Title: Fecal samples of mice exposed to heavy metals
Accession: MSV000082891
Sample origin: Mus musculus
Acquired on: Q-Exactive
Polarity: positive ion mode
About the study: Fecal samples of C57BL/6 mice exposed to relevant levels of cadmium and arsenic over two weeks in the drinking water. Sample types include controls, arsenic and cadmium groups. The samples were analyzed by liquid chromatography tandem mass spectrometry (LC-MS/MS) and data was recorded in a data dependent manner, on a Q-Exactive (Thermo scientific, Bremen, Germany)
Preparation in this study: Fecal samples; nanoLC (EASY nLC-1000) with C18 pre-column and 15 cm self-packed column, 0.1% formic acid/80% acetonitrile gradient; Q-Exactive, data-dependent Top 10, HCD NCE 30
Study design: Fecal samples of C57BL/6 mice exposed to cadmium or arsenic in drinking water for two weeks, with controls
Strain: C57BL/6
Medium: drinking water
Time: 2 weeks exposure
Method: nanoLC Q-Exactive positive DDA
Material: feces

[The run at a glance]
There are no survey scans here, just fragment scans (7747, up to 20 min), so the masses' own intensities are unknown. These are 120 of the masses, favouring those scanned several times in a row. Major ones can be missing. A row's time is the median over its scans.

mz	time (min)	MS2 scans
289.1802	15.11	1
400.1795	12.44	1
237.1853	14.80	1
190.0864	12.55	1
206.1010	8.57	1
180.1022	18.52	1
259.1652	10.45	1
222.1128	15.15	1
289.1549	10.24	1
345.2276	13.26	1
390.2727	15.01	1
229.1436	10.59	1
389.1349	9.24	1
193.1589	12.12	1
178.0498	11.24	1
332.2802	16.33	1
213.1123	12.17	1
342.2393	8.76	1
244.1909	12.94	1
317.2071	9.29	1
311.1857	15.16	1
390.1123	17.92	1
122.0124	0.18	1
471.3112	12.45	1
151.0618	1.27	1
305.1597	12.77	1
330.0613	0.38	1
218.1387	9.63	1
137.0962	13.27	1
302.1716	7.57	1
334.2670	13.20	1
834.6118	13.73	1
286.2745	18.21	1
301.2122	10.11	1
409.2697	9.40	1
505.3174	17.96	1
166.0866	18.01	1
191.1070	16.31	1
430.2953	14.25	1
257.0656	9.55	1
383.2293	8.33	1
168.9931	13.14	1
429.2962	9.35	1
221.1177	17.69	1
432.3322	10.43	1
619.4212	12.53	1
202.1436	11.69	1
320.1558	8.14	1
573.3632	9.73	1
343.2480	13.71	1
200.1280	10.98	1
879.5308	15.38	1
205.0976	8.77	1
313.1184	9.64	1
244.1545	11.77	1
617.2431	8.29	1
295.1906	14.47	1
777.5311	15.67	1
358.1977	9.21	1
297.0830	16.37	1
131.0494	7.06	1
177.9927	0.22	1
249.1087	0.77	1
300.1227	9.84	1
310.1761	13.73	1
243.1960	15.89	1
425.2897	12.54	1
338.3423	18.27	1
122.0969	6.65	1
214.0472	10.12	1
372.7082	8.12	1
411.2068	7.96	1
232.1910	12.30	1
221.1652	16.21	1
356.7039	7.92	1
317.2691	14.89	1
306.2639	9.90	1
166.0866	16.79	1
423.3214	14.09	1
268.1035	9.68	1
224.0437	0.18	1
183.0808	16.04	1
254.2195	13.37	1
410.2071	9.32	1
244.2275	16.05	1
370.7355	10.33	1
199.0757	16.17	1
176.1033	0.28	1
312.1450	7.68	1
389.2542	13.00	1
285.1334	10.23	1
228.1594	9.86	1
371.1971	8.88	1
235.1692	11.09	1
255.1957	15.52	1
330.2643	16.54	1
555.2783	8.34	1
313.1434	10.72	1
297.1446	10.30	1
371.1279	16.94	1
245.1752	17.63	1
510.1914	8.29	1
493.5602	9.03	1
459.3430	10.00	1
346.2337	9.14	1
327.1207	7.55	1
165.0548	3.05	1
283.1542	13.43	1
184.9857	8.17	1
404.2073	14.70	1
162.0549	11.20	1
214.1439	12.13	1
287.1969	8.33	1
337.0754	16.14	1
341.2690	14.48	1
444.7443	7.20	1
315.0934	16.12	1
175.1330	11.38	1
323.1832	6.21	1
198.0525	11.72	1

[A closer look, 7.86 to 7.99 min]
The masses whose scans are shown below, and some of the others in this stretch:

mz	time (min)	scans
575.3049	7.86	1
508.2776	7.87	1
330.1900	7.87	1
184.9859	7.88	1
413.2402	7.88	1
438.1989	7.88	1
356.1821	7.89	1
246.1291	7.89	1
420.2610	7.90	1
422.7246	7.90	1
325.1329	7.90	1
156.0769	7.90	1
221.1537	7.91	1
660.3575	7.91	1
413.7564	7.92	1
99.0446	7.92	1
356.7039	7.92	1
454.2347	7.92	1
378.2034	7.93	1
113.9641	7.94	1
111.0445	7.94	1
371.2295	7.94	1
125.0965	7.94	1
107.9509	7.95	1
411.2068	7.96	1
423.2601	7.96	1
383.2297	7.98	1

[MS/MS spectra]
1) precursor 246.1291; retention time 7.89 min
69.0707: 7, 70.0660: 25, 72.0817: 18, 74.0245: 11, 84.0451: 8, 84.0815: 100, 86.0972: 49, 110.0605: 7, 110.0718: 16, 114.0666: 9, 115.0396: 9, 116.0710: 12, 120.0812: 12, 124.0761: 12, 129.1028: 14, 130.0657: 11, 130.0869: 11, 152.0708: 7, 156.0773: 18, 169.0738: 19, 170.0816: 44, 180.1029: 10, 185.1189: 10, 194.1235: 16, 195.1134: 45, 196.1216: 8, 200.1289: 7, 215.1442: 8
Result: By mass alone: 156.0773 C6H10N3O2+, 130.0869 C6H12NO2+, 129.1028 C6H13N2O+, 116.0710 C5H10NO2+, 114.0666 C4H8N3O+, 110.0718 C5H8N3+, 110.0605 C6H8NO+, 86.0972 C5H12N+, 84.0815 C5H10N+, 84.0451 C4H6NO+, 74.0245 C2H4NO2+, 72.0817 C4H10N+, 70.0660 C4H8N+, 69.0707 C5H9+.

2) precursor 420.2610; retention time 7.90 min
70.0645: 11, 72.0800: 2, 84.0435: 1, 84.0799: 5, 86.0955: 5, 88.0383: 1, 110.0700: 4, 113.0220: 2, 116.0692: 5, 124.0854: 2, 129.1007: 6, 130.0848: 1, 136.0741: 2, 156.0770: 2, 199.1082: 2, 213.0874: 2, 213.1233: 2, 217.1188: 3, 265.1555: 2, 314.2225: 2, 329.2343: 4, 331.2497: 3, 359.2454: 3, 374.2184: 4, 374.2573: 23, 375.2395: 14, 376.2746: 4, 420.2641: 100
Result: Neutral losses: CH3NO to 375.2395, CH2O2 to 374.2573. By mass alone: 156.0770 C6H10N3O2+.

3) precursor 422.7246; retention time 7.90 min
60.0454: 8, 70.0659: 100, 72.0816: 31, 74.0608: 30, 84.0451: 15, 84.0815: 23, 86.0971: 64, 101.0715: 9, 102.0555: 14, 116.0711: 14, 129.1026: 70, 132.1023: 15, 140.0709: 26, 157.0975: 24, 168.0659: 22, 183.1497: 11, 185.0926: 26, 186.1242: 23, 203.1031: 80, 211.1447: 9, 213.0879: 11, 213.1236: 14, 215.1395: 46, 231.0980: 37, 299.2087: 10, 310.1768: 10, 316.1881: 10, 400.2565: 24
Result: By mass alone: 116.0711 C5H10NO2+, 102.0555 C4H8NO2+, 101.0715 C4H9N2O+, 86.0971 C5H12N+, 84.0815 C5H10N+, 84.0451 C4H6NO+, 74.0608 C3H8NO+, 72.0816 C4H10N+, 70.0659 C4H8N+, 60.0454 C2H6NO+.

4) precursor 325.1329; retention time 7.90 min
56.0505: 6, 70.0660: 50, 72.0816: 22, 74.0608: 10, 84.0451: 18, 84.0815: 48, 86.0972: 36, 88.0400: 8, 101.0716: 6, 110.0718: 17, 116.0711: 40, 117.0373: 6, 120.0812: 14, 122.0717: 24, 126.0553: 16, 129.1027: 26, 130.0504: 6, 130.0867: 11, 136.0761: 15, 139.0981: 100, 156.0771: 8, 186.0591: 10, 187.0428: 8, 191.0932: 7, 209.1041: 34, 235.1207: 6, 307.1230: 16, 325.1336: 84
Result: Formula candidates: C14H21N4O3S+, score 0.39. Neutral losses: H2O to 307.1230. By mass alone: 156.0771 C6H10N3O2+, 139.0981 C6H11N4+, 130.0504 C5H8NO3+, 122.0717 C6H8N3+, 120.0812 C8H10N+, 116.0711 C5H10NO2+, 101.0716 C4H9N2O+, 88.0400 C3H6NO2+, 86.0972 C5H12N+, 84.0815 C5H10N+, 84.0451 C4H6NO+, 74.0608 C3H8NO+, 72.0816 C4H10N+, 70.0660 C4H8N+, 56.0505 C3H6N+.

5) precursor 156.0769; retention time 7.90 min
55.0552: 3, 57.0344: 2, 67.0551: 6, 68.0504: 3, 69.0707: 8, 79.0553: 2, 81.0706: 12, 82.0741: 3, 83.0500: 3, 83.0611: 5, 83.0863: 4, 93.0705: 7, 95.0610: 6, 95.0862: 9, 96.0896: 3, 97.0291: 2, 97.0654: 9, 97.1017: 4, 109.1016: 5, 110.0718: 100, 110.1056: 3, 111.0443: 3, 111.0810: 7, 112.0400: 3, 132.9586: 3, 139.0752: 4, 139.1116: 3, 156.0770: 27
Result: Ion formula C6H10N3O2+; adduct and structure open.
Assigned peaks:
- 156.0770: C6H10N3O2+ precursor
- 110.0718: C5H8N3+
- 95.0610: C5H7N2+
- 83.0611: C4H7N2+
- 69.0707: C5H9+
- 67.0551: C5H7+

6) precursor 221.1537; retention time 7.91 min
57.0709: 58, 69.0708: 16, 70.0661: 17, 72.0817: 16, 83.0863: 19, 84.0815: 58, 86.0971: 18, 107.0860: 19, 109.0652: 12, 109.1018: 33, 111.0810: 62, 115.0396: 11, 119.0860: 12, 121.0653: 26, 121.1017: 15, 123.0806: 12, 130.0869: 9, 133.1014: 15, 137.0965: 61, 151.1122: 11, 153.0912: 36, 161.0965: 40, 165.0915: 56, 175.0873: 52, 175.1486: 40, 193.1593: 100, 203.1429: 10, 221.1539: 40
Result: Possibly a dimer of the ion at 111.0810. Neutral losses: CO to 193.1593, CH2O2 to 175.1486, C4H8 to 165.0915, C5H8 to 153.0912. By mass alone: 133.1014 C10H13+, 121.1017 C9H13+, 121.0653 C8H9O+, 119.0860 C9H11+, 111.0810 C7H11O+, 109.1018 C8H13+, 109.0652 C7H9O+, 107.0860 C8H11+, 86.0971 C5H12N+, 84.0815 C5H10N+, 83.0863 C6H11+, 72.0817 C4H10N+, 70.0661 C4H8N+, 69.0708 C5H9+, 57.0709 C4H9+.

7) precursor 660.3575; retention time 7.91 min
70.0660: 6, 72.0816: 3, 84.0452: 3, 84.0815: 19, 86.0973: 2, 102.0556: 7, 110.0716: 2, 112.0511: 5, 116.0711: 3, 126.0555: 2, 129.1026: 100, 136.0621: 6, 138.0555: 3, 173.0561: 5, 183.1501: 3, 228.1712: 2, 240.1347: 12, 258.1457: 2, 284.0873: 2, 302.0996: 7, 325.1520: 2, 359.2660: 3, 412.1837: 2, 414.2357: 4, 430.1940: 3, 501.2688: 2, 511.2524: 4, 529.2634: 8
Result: By mass alone: 102.0556 C4H8NO2+, 84.0815 C5H10N+, 70.0660 C4H8N+.

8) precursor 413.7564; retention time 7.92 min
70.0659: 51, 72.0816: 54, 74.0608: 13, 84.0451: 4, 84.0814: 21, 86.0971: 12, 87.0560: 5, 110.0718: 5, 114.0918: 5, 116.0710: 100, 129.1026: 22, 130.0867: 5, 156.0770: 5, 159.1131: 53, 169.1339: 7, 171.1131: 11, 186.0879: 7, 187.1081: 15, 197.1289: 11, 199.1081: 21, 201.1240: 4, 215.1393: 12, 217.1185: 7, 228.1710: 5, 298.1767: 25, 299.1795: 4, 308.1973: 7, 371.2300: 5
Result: By mass alone: 116.0710 C5H10NO2+, 110.0718 C5H8N3+, 87.0560 C3H7N2O+, 86.0971 C5H12N+, 84.0814 C5H10N+, 74.0608 C3H8NO+, 72.0816 C4H10N+, 70.0659 C4H8N+.

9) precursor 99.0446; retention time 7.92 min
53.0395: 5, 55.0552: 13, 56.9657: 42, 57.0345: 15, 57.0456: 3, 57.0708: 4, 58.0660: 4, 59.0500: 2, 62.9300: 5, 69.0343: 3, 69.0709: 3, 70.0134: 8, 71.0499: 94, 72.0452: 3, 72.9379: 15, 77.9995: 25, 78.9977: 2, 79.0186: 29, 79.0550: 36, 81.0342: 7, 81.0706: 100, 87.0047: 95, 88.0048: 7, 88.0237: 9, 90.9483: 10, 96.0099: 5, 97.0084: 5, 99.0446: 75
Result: Tentative composition C5H7O2+. Some main peaks are unassigned, so the spectrum may be mixed.

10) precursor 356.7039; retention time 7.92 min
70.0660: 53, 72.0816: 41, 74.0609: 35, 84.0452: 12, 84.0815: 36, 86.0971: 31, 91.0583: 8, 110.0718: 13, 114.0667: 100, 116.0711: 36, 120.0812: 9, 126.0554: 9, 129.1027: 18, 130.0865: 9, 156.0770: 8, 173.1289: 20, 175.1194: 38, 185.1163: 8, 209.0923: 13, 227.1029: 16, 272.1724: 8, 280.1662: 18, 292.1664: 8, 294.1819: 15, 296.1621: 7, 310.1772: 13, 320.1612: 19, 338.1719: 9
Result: By mass alone: 156.0770 C6H10N3O2+, 120.0812 C8H10N+, 116.0711 C5H10NO2+, 114.0667 C4H8N3O+, 110.0718 C5H8N3+, 86.0971 C5H12N+, 84.0815 C5H10N+, 84.0452 C4H6NO+, 74.0609 C3H8NO+, 72.0816 C4H10N+, 70.0660 C4H8N+.

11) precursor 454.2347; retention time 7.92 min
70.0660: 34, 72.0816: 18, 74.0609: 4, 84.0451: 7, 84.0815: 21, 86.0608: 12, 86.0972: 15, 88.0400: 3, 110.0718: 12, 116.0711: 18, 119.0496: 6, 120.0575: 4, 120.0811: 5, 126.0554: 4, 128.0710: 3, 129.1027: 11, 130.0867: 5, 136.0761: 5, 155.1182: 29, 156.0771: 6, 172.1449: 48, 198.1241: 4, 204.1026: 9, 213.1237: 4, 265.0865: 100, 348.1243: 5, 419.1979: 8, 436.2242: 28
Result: Formula only (level 4): C25H31N3O5, [M+H]+.
Assigned peaks:
- 436.2242: C25H30N3O4+
- 419.1979: C25H27N2O4+
- 265.0865: C17H13O3+
- 213.1237: C10H17N2O3+
- 204.1026: C12H14NO2+
- 198.1241: C9H16N3O2+
- 172.1449: C8H18N3O+
- 156.0771: C6H10N3O2+
- 155.1182: C8H15N2O+
- 136.0761: C8H10NO+
- 130.0867: C6H12NO2+
- 129.1027: C6H13N2O+
- 126.0554: C6H8NO2+
- 120.0811: C8H10N+
- 119.0496: C8H7O+
- 116.0711: C5H10NO2+
- 110.0718: C5H8N3+
- 86.0972: C5H12N+
- 86.0608: C4H8NO+
- 84.0815: C5H10N+
- 84.0451: C4H6NO+
- 74.0609: C3H8NO+
- 72.0816: C4H10N+
- 70.0660: C4H8N+

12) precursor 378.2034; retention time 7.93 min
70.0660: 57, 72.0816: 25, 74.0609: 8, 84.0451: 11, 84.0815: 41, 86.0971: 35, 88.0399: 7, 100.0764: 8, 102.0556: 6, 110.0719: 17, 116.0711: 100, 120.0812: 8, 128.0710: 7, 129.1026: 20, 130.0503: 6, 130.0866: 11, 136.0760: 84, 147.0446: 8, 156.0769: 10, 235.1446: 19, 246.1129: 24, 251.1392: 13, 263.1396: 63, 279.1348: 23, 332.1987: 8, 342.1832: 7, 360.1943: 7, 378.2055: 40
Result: Tentatively Val-Tyr-Pro, CC(C)C(N)C(=O)NC(Cc1ccc(O)cc1)C(=O)N1CCCC1C(=O)O or a related isomer (C19H27N3O5, [M+H]+). Class: Carboxylic acids and derivatives.
Assigned peaks:
- 378.2055: C19H28N3O5+ precursor
- 360.1943: C19H26N3O4+
- 342.1832: C19H24N3O3+
- 332.1987: C18H26N3O3+
- 279.1348: C14H19N2O4+
- 263.1396: C14H19N2O3+
- 251.1392: C13H19N2O3+
- 246.1129: C14H16NO3+
- 235.1446: C13H19N2O2+
- 156.0769: C6H10N3O2+
- 147.0446: C9H7O2+
- 136.0760: C8H10NO+
- 130.0866: C6H12NO2+
- 130.0503: C5H8NO3+
- 129.1026: C6H13N2O+
- 128.0710: C6H10NO2+
- 120.0812: C8H10N+
- 116.0711: C5H10NO2+
- 110.0719: C5H8N3+
- 102.0556: C4H8NO2+
- 100.0764: C5H10NO+
- 88.0399: C3H6NO2+
- 86.0971: C5H12N+
- 84.0815: C5H10N+
- 84.0451: C4H6NO+
- 74.0609: C3H8NO+
- 72.0816: C4H10N+
- 70.0660: C4H8N+
Candidates for C19H27N3O5 [M+H]+, with the chance of each:
- Val-Tyr-Pro, CC(C)C(N)C(=O)NC(Cc1ccc(O)cc1)C(=O)N1CCCC1C(=O)O 8%
- Tyr-Val-Pro, CC(C)C(NC(=O)C(N)Cc1ccc(O)cc1)C(=O)N1CCCC1C(=O)O 7%
- none of these 85%

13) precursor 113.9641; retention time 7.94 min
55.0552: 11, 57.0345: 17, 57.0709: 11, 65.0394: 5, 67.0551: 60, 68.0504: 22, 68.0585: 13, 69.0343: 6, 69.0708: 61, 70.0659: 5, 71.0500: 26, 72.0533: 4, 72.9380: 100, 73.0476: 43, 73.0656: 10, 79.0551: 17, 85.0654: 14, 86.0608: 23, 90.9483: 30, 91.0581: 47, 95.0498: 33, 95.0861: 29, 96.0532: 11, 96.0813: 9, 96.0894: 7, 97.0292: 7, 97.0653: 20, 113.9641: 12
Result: Probably not a sample metabolite as such: iron adduct ion, FeC2H4NO+. This scan alone may not settle the call.

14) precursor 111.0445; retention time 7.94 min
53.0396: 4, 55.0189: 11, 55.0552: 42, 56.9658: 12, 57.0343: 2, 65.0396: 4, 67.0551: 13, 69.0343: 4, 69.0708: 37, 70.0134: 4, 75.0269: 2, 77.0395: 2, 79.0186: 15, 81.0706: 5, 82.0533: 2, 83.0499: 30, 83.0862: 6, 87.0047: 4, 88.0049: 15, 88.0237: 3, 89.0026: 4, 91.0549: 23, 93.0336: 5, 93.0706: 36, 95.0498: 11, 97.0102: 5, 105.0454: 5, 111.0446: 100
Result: Likely formula C6H6O2 ([M+H]+, ion C6H7O2+).

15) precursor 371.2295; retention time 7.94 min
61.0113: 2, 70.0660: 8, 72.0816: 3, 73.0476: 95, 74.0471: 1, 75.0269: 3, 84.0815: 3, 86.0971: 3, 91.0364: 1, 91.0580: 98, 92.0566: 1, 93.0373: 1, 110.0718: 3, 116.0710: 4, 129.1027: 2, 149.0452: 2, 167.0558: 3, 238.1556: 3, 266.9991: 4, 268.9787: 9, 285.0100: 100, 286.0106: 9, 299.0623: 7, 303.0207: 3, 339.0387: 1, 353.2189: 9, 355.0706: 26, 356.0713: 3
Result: Likely siloxane background ion.

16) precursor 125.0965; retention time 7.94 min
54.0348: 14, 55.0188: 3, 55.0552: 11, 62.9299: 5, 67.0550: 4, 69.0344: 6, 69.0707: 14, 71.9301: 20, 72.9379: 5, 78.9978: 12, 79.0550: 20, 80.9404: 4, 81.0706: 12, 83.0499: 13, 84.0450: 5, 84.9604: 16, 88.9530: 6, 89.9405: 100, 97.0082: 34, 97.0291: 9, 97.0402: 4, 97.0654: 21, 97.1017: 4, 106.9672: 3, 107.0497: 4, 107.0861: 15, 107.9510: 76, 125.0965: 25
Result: Tentative composition C8H13O+. Some main peaks are unassigned, so the spectrum may be mixed.

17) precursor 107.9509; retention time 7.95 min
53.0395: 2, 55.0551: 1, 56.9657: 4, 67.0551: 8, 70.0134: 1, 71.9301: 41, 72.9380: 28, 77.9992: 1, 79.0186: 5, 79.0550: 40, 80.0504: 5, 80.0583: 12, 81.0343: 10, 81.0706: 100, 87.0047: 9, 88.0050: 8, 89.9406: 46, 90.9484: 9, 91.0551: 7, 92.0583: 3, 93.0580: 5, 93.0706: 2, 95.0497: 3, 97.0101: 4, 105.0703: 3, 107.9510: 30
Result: Probably not a sample metabolite as such: iron adduct ion, FeH4O3+.

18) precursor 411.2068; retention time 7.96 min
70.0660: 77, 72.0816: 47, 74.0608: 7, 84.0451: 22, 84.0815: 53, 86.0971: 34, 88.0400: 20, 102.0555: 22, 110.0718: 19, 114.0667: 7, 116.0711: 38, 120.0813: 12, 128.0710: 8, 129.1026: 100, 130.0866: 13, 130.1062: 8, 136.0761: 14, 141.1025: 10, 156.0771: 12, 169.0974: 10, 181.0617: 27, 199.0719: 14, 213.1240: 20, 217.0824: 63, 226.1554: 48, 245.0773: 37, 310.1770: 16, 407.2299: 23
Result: By mass alone: 156.0771 C6H10N3O2+, 120.0813 C8H10N+, 116.0711 C5H10NO2+, 114.0667 C4H8N3O+, 110.0718 C5H8N3+, 102.0555 C4H8NO2+, 88.0400 C3H6NO2+, 86.0971 C5H12N+, 84.0815 C5H10N+, 84.0451 C4H6NO+, 74.0608 C3H8NO+, 72.0816 C4H10N+, 70.0660 C4H8N+.

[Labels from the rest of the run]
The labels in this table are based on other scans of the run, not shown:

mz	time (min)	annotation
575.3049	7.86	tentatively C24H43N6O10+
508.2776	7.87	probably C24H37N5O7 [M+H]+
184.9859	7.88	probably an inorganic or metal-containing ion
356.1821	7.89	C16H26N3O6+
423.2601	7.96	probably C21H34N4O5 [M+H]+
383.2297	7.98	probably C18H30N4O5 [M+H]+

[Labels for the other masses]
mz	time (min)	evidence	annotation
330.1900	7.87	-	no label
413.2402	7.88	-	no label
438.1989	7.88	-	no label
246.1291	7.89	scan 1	no label
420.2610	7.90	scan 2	no label
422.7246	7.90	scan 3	no label
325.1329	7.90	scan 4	no label
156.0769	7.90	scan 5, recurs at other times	C6H10N3O2+ (perhaps background, or a peak's tail)
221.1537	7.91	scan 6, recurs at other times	no label (perhaps background, or a peak's tail)
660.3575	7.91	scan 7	no label
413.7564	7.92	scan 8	no label
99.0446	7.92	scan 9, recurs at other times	tentatively C5H7O2+ (the spectrum may be mixed) (perhaps background, or a peak's tail)
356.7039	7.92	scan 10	no label
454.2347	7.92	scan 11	probably C25H31N3O5 [M+H]+
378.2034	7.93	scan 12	tentatively Val-Tyr-Pro or an isomer, C19H27N3O5 [M+H]+
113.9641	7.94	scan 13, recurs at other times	probably an iron adduct ion (perhaps background, or a peak's tail)
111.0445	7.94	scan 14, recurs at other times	probably C6H6O2 [M+H]+ (perhaps background, or a peak's tail)
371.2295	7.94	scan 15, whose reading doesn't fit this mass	no label
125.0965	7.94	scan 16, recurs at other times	tentatively C8H13O+ (the spectrum may be mixed) (perhaps background, or a peak's tail)
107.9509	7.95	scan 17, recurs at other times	probably an iron adduct ion (perhaps background, or a peak's tail)
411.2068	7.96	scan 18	no label